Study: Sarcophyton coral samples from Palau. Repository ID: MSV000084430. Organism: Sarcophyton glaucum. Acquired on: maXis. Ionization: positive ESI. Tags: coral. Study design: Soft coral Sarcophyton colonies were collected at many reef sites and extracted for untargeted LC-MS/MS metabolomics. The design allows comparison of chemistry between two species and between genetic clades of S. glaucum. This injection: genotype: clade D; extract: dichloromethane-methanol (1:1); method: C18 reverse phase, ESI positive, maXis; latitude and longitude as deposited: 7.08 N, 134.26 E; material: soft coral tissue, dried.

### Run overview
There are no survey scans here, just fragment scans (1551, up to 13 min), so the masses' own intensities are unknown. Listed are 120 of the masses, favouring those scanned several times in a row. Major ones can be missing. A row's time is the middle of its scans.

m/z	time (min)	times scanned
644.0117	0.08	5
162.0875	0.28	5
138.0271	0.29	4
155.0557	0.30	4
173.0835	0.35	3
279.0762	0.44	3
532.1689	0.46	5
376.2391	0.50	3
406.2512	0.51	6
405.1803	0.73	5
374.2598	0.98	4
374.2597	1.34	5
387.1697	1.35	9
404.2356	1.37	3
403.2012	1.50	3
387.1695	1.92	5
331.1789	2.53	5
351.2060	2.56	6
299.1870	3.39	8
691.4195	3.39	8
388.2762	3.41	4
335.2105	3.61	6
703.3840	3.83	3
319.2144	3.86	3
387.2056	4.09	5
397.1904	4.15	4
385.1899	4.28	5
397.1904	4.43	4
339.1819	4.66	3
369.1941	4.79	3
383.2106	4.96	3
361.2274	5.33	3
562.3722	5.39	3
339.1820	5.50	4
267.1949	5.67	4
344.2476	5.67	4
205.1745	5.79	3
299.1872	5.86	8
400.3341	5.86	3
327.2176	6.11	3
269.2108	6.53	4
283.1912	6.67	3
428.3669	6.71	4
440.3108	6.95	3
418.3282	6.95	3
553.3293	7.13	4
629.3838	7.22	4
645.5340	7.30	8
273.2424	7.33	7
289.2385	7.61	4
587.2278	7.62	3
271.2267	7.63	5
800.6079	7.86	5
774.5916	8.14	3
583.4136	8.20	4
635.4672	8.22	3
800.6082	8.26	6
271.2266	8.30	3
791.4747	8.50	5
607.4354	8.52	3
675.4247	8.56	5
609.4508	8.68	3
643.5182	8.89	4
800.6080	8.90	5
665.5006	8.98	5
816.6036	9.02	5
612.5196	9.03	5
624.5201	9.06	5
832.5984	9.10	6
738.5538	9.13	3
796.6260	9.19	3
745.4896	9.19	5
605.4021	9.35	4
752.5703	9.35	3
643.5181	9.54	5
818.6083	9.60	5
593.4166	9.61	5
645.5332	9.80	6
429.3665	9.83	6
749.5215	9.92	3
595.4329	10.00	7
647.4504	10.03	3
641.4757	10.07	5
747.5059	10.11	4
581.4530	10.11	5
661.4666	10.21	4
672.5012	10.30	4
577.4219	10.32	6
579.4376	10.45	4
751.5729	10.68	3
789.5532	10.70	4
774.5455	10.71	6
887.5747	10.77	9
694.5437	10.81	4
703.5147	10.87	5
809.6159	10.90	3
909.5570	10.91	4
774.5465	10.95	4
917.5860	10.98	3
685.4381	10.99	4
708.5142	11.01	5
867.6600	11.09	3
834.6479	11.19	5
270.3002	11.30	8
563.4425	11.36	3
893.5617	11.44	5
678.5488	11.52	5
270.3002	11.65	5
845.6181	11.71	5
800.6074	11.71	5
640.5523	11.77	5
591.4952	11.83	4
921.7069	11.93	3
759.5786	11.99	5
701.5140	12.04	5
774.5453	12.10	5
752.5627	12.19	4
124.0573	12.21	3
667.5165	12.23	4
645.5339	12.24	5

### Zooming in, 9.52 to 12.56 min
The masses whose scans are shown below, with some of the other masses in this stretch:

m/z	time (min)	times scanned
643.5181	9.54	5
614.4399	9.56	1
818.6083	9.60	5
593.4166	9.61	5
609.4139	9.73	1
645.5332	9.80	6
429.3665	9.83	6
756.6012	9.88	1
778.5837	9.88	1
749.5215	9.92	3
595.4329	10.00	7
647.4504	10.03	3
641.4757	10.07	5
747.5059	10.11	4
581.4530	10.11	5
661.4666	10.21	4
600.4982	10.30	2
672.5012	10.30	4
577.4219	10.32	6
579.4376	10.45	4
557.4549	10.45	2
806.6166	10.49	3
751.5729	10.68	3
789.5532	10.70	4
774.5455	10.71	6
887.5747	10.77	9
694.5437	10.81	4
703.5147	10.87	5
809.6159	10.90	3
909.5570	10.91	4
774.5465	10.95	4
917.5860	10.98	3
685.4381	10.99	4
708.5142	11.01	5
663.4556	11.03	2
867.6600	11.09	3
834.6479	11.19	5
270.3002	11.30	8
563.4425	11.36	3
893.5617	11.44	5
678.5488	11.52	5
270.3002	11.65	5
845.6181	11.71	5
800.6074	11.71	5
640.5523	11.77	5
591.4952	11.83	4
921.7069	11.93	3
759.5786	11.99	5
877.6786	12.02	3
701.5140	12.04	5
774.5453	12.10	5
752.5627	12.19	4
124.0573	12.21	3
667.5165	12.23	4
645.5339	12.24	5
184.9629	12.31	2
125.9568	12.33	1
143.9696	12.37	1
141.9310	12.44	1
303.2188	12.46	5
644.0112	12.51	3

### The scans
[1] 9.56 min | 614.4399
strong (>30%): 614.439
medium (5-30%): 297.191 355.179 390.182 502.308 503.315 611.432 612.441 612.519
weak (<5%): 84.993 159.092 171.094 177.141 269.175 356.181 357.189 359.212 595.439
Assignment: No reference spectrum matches. Formula: undetermined.

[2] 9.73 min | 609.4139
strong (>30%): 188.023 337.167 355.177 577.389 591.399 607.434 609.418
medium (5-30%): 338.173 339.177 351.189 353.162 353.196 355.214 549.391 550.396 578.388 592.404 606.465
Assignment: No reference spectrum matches. Formula: undetermined. Mass differences fit C2H4O2 to 549.391.

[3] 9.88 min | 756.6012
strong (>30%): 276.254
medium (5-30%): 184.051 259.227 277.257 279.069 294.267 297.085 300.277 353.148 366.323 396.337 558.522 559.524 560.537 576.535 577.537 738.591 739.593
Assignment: Best ion formula, uncertain: C43H82NO9+. A better scan would help confirm this. Estimated probability 0.72.
Fragment ions:
- 738.591 C43H80NO8+ (H2O lost)
- 576.535 C37H70NO3+
- 396.337 C28H44O+•
- 276.254 C15H34NO3+
- 259.227 C15H31O3+

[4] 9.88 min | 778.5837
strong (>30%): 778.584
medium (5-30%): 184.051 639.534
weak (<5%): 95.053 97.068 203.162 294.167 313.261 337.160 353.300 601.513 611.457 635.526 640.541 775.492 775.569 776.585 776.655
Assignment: Best ion formula, uncertain: C43H81NNaO9+. Another ion of the same compound would help confirm this.

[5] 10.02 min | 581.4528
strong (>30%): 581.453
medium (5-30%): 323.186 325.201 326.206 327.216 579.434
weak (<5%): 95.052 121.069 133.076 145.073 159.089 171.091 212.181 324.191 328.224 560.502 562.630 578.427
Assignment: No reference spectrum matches. Formula: undetermined. By mass alone: 171.091 C11H11N2+.

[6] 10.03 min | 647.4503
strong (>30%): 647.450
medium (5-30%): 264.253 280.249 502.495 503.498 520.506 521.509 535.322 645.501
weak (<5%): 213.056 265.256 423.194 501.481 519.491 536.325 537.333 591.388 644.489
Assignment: Best ion formula, uncertain: C36H64NaO8+. A better scan would help confirm this.

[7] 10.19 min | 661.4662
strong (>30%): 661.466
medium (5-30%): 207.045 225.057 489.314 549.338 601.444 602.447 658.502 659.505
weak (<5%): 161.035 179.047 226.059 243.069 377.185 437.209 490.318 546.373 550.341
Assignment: Best ion formula, uncertain: C37H66NaO8+.

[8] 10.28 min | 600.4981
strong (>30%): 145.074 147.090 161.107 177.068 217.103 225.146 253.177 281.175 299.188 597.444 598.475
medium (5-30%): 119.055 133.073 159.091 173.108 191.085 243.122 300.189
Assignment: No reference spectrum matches. Formula: undetermined. By mass alone: 161.107 C10H13N2+.

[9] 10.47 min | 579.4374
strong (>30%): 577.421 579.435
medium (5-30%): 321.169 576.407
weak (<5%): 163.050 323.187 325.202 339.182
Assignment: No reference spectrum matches. Candidate ion formulas, none certain: C33H59N2O6+, score 0.32.

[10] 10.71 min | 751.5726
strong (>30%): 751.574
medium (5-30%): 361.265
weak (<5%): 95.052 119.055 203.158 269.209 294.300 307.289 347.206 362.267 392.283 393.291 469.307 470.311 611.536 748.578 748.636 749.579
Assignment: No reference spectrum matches. Candidate ion formulas, none certain: C41H81N2NaO6P+, score 0.09.

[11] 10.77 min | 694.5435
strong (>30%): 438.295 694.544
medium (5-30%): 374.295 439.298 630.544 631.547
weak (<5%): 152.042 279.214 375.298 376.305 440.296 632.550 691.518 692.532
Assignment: Reads as inorganic or metal-containing ion. A better scan would help confirm this. Estimated probability 0.77.

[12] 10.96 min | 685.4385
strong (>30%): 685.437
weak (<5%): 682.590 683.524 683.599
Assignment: Best ion formula, uncertain: C42H63NaO4P+. Another ion of the same compound would help confirm this.

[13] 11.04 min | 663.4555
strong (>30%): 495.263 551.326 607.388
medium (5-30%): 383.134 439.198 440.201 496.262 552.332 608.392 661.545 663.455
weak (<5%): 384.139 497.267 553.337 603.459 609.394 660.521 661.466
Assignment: Ion formula C42H64O4P+; adduct and structure open. A better scan would help confirm this.

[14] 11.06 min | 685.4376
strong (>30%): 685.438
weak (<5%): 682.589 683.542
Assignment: Ion formula C42H63NaO4P+; adduct and structure open. Another ion of the same compound would help confirm this.

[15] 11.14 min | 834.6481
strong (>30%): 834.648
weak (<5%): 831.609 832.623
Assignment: Best ion formula, uncertain: C47H89NNaO9+. Another ion of the same compound would help confirm this.

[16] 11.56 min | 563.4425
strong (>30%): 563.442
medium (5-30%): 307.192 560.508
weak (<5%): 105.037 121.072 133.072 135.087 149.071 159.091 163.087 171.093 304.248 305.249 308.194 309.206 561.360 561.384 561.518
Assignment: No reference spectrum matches. Formula: undetermined.

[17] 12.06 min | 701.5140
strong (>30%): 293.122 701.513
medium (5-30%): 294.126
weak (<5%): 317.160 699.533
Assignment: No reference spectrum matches. Candidate ion formulas, none certain: C38H73N2O7S+, score 0.33.

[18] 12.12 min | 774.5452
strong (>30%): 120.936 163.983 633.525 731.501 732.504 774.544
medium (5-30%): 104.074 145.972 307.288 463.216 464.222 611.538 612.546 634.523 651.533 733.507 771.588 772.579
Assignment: A weak lead: PE O-38:5, C43H78NO7P, [M+Na]+. Another ion of the same compound would help confirm this. Estimated probability 0.52.
Fragment ions:
- 774.544 precursor
- 732.504 C41H74NaO7P+•
- 731.501 C41H73NaO7P+ (C2H5N lost)
- 633.525 C39H72NO3P+•

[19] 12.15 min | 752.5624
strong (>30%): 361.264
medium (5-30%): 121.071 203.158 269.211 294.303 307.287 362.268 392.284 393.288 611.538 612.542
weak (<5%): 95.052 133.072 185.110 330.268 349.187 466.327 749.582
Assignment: Best ion formula, uncertain: C43H79NO7P+. A better scan would help confirm this.

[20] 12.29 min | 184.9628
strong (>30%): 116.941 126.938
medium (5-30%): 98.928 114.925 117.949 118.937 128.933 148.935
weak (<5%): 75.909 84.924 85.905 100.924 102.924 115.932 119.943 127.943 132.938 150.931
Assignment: Reads as inorganic or metal-containing ion. Estimated probability 0.80.

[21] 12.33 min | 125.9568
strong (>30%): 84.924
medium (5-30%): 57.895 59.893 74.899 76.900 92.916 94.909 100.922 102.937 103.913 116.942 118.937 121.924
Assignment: Reads as inorganic or metal-containing ion. Estimated probability 0.80.

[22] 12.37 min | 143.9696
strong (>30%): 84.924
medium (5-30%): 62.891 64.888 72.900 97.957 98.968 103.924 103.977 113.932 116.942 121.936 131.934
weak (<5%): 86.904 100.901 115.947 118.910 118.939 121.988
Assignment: Reads as inorganic or metal-containing ion. Estimated probability 0.80.

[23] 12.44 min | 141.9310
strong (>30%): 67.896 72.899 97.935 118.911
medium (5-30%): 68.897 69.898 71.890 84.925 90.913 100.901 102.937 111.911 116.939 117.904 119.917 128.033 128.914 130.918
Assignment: Reads as inorganic or metal-containing ion. Estimated probability 0.80.

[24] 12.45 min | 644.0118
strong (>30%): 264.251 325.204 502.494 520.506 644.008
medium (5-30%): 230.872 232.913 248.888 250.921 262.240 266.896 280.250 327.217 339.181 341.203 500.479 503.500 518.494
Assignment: Reads as inorganic or metal-containing ion. A better scan would help confirm this. Estimated probability 0.77.

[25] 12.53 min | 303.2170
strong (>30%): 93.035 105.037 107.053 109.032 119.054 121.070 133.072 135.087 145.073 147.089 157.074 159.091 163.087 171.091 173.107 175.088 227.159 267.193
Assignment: Best ion formula, uncertain: C16H31O5+. The call may need more than this one scan. Much of the strong signal is not assigned to this ion.

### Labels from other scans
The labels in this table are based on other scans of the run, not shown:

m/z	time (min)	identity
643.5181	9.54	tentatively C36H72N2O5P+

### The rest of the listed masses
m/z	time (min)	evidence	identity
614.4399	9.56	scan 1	no label
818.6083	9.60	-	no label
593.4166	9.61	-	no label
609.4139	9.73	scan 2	no label
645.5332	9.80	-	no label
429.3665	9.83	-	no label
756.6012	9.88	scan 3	tentatively C43H82NO9+
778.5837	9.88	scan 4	tentatively C43H81NNaO9+
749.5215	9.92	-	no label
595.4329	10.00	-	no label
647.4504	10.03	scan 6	tentatively C36H64NaO8+
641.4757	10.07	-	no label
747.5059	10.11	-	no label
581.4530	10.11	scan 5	no label
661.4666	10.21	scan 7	tentatively C37H66NaO8+
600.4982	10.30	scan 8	no label
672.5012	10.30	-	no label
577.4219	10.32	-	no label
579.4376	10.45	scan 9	no label
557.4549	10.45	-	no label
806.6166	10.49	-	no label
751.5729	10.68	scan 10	no label
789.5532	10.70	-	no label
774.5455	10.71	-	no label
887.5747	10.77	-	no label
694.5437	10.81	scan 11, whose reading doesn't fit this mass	no label
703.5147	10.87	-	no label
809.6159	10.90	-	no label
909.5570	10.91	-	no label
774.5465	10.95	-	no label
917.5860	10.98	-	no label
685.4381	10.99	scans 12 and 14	tentatively C42H63NaO4P+
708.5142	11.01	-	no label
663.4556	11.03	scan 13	probably C42H64O4P+
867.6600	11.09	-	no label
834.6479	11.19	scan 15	tentatively C47H89NNaO9+
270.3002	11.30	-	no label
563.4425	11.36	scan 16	no label
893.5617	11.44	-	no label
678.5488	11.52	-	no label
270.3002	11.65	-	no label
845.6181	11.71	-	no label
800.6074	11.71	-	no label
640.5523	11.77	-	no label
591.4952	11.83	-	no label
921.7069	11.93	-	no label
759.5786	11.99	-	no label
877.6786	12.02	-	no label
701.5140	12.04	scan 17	no label
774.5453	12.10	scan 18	tentatively PE O-38:5, C43H78NO7P [M+Na]+
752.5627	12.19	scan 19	tentatively C43H79NO7P+
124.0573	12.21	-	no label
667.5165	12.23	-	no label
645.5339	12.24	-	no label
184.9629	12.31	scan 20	probably an inorganic or metal-containing ion
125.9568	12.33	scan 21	probably an inorganic or metal-containing ion
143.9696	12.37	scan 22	probably an inorganic or metal-containing ion
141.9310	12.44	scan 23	probably an inorganic or metal-containing ion
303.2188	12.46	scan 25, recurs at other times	tentatively C16H31O5+ (the spectrum may be mixed) (perhaps background, or a peak's tail)
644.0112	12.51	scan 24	probably an inorganic or metal-containing ion